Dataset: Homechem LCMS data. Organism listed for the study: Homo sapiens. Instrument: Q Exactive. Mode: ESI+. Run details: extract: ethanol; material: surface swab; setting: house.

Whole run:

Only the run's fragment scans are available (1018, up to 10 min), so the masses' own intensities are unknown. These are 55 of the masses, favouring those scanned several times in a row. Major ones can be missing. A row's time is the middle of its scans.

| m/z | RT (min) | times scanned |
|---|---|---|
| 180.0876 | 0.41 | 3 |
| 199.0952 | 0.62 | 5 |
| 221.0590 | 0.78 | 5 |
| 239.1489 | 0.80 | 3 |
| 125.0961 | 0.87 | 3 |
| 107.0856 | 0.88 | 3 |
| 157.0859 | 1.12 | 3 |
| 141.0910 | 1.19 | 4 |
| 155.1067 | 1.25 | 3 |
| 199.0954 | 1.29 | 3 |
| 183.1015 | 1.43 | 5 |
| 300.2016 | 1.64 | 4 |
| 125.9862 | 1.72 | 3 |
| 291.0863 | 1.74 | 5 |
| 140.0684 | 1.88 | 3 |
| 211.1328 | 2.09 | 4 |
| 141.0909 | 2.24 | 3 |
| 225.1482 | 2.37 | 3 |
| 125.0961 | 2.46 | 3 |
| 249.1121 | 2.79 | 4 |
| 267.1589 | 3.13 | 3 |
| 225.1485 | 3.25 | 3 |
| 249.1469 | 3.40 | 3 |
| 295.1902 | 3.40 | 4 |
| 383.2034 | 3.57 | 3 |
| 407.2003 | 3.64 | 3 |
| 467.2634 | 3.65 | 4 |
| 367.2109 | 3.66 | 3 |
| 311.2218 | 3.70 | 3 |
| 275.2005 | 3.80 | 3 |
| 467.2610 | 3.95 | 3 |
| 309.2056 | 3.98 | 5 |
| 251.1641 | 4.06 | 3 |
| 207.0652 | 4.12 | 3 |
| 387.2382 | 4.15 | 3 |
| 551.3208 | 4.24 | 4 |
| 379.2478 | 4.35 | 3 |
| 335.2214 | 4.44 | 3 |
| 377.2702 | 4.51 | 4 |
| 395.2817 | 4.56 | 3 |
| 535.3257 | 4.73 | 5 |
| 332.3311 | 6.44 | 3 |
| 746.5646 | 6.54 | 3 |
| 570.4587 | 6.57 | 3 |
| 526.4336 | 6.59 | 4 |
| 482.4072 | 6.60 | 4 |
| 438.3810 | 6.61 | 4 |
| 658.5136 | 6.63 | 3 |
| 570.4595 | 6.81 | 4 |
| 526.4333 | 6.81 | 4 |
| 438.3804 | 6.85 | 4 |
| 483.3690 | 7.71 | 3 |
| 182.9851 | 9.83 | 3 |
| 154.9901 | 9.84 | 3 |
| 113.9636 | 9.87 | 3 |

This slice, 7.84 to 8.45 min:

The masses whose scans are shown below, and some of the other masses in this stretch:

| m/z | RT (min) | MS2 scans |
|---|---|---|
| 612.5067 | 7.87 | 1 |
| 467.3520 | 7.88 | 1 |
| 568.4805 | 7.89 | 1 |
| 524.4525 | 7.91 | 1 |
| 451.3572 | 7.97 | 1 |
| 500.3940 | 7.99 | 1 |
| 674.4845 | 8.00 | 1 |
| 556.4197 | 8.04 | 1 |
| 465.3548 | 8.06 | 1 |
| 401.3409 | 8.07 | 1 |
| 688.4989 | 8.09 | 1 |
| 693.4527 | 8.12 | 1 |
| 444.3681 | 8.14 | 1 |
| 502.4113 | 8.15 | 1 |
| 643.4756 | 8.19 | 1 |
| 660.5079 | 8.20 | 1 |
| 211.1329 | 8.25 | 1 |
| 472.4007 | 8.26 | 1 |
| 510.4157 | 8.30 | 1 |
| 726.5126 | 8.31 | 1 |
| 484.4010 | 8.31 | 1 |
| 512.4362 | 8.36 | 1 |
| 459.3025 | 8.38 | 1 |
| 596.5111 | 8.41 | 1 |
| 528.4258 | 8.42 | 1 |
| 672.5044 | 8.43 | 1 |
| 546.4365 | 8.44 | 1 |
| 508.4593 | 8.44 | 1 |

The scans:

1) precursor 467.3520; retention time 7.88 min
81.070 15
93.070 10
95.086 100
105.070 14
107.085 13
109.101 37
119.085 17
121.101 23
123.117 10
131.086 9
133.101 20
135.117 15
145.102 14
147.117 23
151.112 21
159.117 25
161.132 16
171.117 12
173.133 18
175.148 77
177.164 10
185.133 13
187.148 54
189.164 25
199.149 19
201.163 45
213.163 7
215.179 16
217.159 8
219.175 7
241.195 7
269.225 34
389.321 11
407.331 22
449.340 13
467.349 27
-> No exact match. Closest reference: methyl betulonate, C=C(C)C1CCC2(C(=O)OC)CCC3(C)C(CCC4C5(C)CCC(=O)C(C)(C)C5CCC43C)C12 ([M+H-H2O]+ 451.3571), shifted by +15.9949 (+O). That gives C31H47O3+. Suggests an extra oxygen (hydroxylated or oxidized form). Treat the relationship as a lead only.
Peak assignments:
- m/z 467.349 C31H47O3+ (precursor)
- m/z 407.331 C29H43O+ (C2H4O2 lost)
- m/z 241.195 C18H25+
- m/z 217.159 C15H21O+
- m/z 215.179 C16H23+
- m/z 213.163 C16H21+
- m/z 201.163 C15H21+
- m/z 199.149 C15H19+
- m/z 189.164 C14H21+
- m/z 187.148 C14H19+
- m/z 185.133 C14H17+
- m/z 177.164 C13H21+
- m/z 175.148 C13H19+
- m/z 173.133 C13H17+
- m/z 171.117 C13H15+
- m/z 161.132 C12H17+
- m/z 159.117 C12H15+
- m/z 151.112 C10H15O+
- m/z 147.117 C11H15+
- m/z 145.102 C11H13+
- m/z 135.117 C10H15+
- m/z 133.101 C10H13+
- m/z 131.086 C10H11+
- m/z 123.117 C9H15+
- m/z 121.101 C9H13+
- m/z 119.085 C9H11+
- m/z 109.101 C8H13+
- m/z 107.085 C8H11+
- m/z 105.070 C8H9+
- m/z 95.086 C7H11+
- m/z 93.070 C7H9+
- m/z 81.070 C6H9+

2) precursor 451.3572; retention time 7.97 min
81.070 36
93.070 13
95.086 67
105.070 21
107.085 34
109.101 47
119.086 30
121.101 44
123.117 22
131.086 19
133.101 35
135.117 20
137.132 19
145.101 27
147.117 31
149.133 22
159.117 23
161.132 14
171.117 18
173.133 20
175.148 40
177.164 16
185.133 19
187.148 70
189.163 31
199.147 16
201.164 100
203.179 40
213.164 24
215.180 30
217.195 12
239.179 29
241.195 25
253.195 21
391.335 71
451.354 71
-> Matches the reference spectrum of methyl betulonate. Formula C31H48O3, ion [M+H-H2O]+, structure C=C(C)C1CCC2(C(=O)OC)CCC3(C)C(CCC4C5(C)CCC(=O)C(C)(C)C5CCC43C)C12.
Peak assignments:
- m/z 451.354 C31H47O2+ (precursor)
- m/z 391.335 C29H43+ (C2H4O2 lost)
- m/z 253.195 C19H25+
- m/z 241.195 C18H25+
- m/z 239.179 C18H23+
- m/z 215.180 C16H23+
- m/z 213.164 C16H21+
- m/z 203.179 C15H23+
- m/z 201.164 C15H21+
- m/z 199.147 C15H19+
- m/z 189.163 C14H21+
- m/z 187.148 C14H19+
- m/z 185.133 C14H17+
- m/z 177.164 C13H21+
- m/z 175.148 C13H19+
- m/z 173.133 C13H17+
- m/z 171.117 C13H15+
- m/z 161.132 C12H17+
- m/z 159.117 C12H15+
- m/z 149.133 C11H17+
- m/z 147.117 C11H15+
- m/z 145.101 C11H13+
- m/z 137.132 C10H17+
- m/z 135.117 C10H15+
- m/z 133.101 C10H13+
- m/z 131.086 C10H11+
- m/z 123.117 C9H15+
- m/z 121.101 C9H13+
- m/z 119.086 C9H11+
- m/z 109.101 C8H13+
- m/z 107.085 C8H11+
- m/z 105.070 C8H9+
- m/z 95.086 C7H11+
- m/z 93.070 C7H9+
- m/z 81.070 C6H9+

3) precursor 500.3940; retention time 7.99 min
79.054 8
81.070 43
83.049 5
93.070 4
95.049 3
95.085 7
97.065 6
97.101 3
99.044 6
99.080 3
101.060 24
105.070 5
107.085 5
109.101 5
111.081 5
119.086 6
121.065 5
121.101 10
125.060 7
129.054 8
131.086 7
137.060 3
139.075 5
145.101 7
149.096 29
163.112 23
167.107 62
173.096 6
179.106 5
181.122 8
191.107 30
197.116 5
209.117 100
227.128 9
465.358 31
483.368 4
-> The ion is C28H54NO6+.
Peak assignments:
- m/z 465.358 C28H49O5+ (H2O + NH3 lost)
- m/z 227.128 C12H19O4+
- m/z 209.117 C12H17O3+
- m/z 191.107 C12H15O2+
- m/z 181.122 C11H17O2+
- m/z 179.106 C11H15O2+
- m/z 173.096 C12H13O+
- m/z 167.107 C10H15O2+
- m/z 163.112 C11H15O+
- m/z 149.096 C10H13O+
- m/z 145.101 C11H13+
- m/z 139.075 C8H11O2+
- m/z 131.086 C10H11+
- m/z 129.054 C6H9O3+
- m/z 125.060 C7H9O2+
- m/z 121.101 C9H13+
- m/z 121.065 C8H9O+
- m/z 119.086 C9H11+
- m/z 111.081 C7H11O+
- m/z 109.101 C8H13+
- m/z 107.085 C8H11+
- m/z 105.070 C8H9+
- m/z 101.060 C5H9O2+
- m/z 99.044 C5H7O2+
- m/z 97.065 C6H9O+
- m/z 95.085 C7H11+
- m/z 93.070 C7H9+
- m/z 83.049 C5H7O+
- m/z 81.070 C6H9+
- m/z 79.054 C6H7+

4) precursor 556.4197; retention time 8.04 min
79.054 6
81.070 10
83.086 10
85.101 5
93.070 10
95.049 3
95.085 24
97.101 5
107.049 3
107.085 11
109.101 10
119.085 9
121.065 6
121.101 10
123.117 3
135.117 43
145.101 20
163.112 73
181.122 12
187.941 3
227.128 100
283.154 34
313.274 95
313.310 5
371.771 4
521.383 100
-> Ion C31H58NO7+, likely [M+NH4]+ of C31H54O7; structure open.
Peak assignments:
- m/z 521.383 C31H53O6+ (H2O + NH3 lost)
- m/z 313.310 C20H41O2+
- m/z 313.274 C19H37O3+
- m/z 283.154 C15H23O5+
- m/z 227.128 C12H19O4+
- m/z 181.122 C11H17O2+
- m/z 163.112 C11H15O+
- m/z 145.101 C11H13+
- m/z 135.117 C10H15+
- m/z 121.101 C9H13+
- m/z 121.065 C8H9O+
- m/z 119.085 C9H11+
- m/z 109.101 C8H13+
- m/z 107.085 C8H11+
- m/z 97.101 C7H13+
- m/z 95.085 C7H11+
- m/z 93.070 C7H9+
- m/z 85.101 C6H13+
- m/z 83.086 C6H11+
- m/z 81.070 C6H9+
- m/z 79.054 C6H7+

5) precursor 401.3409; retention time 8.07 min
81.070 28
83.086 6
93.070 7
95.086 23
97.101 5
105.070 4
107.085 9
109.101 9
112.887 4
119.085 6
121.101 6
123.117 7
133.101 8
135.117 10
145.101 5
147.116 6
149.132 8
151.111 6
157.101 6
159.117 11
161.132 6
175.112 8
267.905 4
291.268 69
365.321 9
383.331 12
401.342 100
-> The ion is C27H45O2+.
Peak assignments:
- m/z 401.342 C27H45O2+ (precursor)
- m/z 383.331 C27H43O+ (H2O lost)
- m/z 365.321 C27H41+ (2 H2O lost)
- m/z 291.268 C20H35O+
- m/z 175.112 C12H15O+
- m/z 161.132 C12H17+
- m/z 159.117 C12H15+
- m/z 157.101 C12H13+
- m/z 151.111 C10H15O+
- m/z 149.132 C11H17+
- m/z 147.116 C11H15+
- m/z 145.101 C11H13+
- m/z 135.117 C10H15+
- m/z 133.101 C10H13+
- m/z 123.117 C9H15+
- m/z 121.101 C9H13+
- m/z 119.085 C9H11+
- m/z 109.101 C8H13+
- m/z 107.085 C8H11+
- m/z 105.070 C8H9+
- m/z 97.101 C7H13+
- m/z 95.086 C7H11+
- m/z 93.070 C7H9+
- m/z 83.086 C6H11+
- m/z 81.070 C6H9+

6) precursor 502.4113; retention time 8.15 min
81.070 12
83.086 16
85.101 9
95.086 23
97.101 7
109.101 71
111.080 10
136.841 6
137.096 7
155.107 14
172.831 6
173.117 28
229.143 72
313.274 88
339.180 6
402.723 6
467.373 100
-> Tentative composition C28H56NO6+.
Peak assignments:
- m/z 467.373 C28H51O5+ (H2O + NH3 lost)
- m/z 313.274 C19H37O3+
- m/z 229.143 C12H21O4+
- m/z 173.117 C9H17O3+
- m/z 155.107 C9H15O2+
- m/z 137.096 C9H13O+
- m/z 111.080 C7H11O+
- m/z 109.101 C8H13+
- m/z 97.101 C7H13+
- m/z 95.086 C7H11+
- m/z 85.101 C6H13+
- m/z 83.086 C6H11+
- m/z 81.070 C6H9+

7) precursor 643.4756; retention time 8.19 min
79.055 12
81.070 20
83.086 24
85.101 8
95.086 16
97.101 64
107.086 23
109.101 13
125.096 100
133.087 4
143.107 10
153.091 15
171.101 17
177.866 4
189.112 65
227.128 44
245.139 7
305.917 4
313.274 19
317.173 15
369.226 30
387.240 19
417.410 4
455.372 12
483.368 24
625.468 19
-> Ion C36H67O9+, likely [M+H]+ of C36H66O9; structure open.
Peak assignments:
- m/z 625.468 C36H65O8+ (H2O lost)
- m/z 483.368 C28H51O6+
- m/z 455.372 C27H51O5+
- m/z 417.410 C29H53O+
- m/z 369.226 C20H33O6+
- m/z 313.274 C19H37O3+
- m/z 245.139 C12H21O5+
- m/z 227.128 C12H19O4+
- m/z 189.112 C9H17O4+
- m/z 171.101 C9H15O3+
- m/z 153.091 C9H13O2+
- m/z 143.107 C8H15O2+
- m/z 125.096 C8H13O+
- m/z 109.101 C8H13+
- m/z 107.086 C8H11+
- m/z 97.101 C7H13+
- m/z 95.086 C7H11+
- m/z 85.101 C6H13+
- m/z 83.086 C6H11+
- m/z 81.070 C6H9+
- m/z 79.055 C6H7+

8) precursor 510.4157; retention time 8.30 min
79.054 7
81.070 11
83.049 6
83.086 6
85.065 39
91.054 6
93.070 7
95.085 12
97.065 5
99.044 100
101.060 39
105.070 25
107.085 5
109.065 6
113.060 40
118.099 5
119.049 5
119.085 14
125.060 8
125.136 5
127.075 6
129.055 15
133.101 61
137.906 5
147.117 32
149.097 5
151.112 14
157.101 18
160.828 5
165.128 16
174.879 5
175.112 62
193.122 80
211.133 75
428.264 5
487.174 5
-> The ion is C30H56NO5+.
Peak assignments:
- m/z 211.133 C12H19O3+
- m/z 193.122 C12H17O2+
- m/z 175.112 C12H15O+
- m/z 165.128 C11H17O+
- m/z 157.101 C12H13+
- m/z 151.112 C10H15O+
- m/z 149.097 C10H13O+
- m/z 147.117 C11H15+
- m/z 133.101 C10H13+
- m/z 129.055 C6H9O3+
- m/z 127.075 C7H11O2+
- m/z 125.060 C7H9O2+
- m/z 119.085 C9H11+
- m/z 119.049 C8H7O+
- m/z 113.060 C6H9O2+
- m/z 109.065 C7H9O+
- m/z 107.085 C8H11+
- m/z 105.070 C8H9+
- m/z 101.060 C5H9O2+
- m/z 99.044 C5H7O2+
- m/z 97.065 C6H9O+
- m/z 95.085 C7H11+
- m/z 93.070 C7H9+
- m/z 91.054 C7H7+
- m/z 85.065 C5H9O+
- m/z 83.086 C6H11+
- m/z 83.049 C5H7O+
- m/z 81.070 C6H9+
- m/z 79.054 C6H7+

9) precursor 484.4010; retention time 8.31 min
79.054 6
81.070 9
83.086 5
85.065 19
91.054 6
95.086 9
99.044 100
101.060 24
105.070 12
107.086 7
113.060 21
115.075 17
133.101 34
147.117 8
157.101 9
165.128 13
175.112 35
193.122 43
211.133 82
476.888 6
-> Ion C28H54NO5+, likely [M+NH4]+ of C28H50O5; structure open.
Peak assignments:
- m/z 211.133 C12H19O3+
- m/z 193.122 C12H17O2+
- m/z 175.112 C12H15O+
- m/z 165.128 C11H17O+
- m/z 157.101 C12H13+
- m/z 147.117 C11H15+
- m/z 133.101 C10H13+
- m/z 115.075 C6H11O2+
- m/z 113.060 C6H9O2+
- m/z 107.086 C8H11+
- m/z 105.070 C8H9+
- m/z 101.060 C5H9O2+
- m/z 99.044 C5H7O2+
- m/z 95.086 C7H11+
- m/z 91.054 C7H7+
- m/z 85.065 C5H9O+
- m/z 83.086 C6H11+
- m/z 81.070 C6H9+
- m/z 79.054 C6H7+

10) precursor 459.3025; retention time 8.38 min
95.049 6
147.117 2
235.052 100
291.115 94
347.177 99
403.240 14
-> Ion C28H44O3P+, likely [M+H]+ of C28H43O3P; structure open. Class: Benzene and substituted derivatives.
Ranked candidates for C28H43O3P [M+H]+:
- bis(2,4-ditert-butylphenyl) hydrogen phosphite, CC(C)(C)c1ccc(OP(O)Oc2ccc(C(C)(C)C)cc2C(C)(C)C)c(C(C)(C)C)c1, p=49%
- bis(3,5-ditert-butylphenyl) hydrogen phosphite, CC(C)(C)c1cc(OP(O)Oc2cc(C(C)(C)C)cc(C(C)(C)C)c2)cc(C(C)(C)C)c1, p=3%
- bis(3,4-ditert-butylphenyl) hydrogen phosphite, CC(C)(C)c1ccc(OP(O)Oc2ccc(C(C)(C)C)c(C(C)(C)C)c2)cc1C(C)(C)C, p=3%
- something else, p=45%
Peak assignments:
- m/z 403.240 C24H36O3P+ (C4H8 lost)
- m/z 347.177 C20H28O3P+
- m/z 291.115 C16H20O3P+
- m/z 235.052 C12H12O3P+

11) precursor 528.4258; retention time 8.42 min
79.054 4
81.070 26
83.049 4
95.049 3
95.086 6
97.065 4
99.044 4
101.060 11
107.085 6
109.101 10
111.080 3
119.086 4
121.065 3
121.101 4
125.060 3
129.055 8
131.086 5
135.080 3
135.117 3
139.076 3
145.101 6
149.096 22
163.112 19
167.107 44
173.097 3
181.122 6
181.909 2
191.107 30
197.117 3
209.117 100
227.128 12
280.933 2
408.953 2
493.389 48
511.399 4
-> Ion C30H58NO6+, likely [M+NH4]+ of C30H54O6; structure open.
Peak assignments:
- m/z 511.399 C30H55O6+ (NH3 lost)
- m/z 493.389 C30H53O5+ (H2O + NH3 lost)
- m/z 227.128 C12H19O4+
- m/z 209.117 C12H17O3+
- m/z 191.107 C12H15O2+
- m/z 181.122 C11H17O2+
- m/z 167.107 C10H15O2+
- m/z 163.112 C11H15O+
- m/z 149.096 C10H13O+
- m/z 145.101 C11H13+
- m/z 131.086 C10H11+
- m/z 129.055 C6H9O3+
- m/z 121.101 C9H13+
- m/z 119.086 C9H11+
- m/z 109.101 C8H13+
- m/z 107.085 C8H11+
- m/z 101.060 C5H9O2+
- m/z 99.044 C5H7O2+
- m/z 97.065 C6H9O+
- m/z 95.086 C7H11+
- m/z 83.049 C5H7O+
- m/z 81.070 C6H9+
- m/z 79.054 C6H7+

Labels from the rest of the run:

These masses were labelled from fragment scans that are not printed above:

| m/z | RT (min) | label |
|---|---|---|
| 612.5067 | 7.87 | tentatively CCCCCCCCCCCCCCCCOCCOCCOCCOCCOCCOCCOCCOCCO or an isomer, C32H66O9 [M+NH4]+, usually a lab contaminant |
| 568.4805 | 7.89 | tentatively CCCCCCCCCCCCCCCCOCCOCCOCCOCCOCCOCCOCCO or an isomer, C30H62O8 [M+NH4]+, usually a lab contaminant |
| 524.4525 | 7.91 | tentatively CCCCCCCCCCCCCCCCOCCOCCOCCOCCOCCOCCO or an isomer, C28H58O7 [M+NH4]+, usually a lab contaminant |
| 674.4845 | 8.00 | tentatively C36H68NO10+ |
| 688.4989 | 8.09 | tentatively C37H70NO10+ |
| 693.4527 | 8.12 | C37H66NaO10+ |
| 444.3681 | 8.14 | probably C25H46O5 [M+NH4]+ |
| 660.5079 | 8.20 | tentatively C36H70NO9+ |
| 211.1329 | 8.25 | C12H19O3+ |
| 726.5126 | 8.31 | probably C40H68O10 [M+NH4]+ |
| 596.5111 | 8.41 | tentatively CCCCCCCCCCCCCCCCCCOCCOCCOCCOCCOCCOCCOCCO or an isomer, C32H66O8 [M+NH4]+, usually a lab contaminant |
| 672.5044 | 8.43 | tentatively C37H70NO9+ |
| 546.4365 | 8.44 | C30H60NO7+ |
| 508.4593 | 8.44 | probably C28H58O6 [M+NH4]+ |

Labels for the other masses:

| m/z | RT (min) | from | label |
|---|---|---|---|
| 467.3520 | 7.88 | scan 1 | C31H47O3+ |
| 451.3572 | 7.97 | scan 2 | putatively methyl betulonate, C31H48O3 [M+H-H2O]+ |
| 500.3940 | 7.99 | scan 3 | C28H54NO6+ |
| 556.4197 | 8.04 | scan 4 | probably C31H54O7 [M+NH4]+ |
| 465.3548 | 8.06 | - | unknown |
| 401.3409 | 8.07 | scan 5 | C27H45O2+ |
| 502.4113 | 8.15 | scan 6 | tentatively C28H56NO6+ |
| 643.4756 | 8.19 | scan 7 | probably C36H66O9 [M+H]+ |
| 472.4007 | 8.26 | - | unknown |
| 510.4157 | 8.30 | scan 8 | C30H56NO5+ |
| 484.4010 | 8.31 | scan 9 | probably C28H50O5 [M+NH4]+ |
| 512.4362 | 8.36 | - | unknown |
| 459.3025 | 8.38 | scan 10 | probably C28H43O3P [M+H]+ |
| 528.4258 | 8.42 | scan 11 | probably C30H54O6 [M+NH4]+ |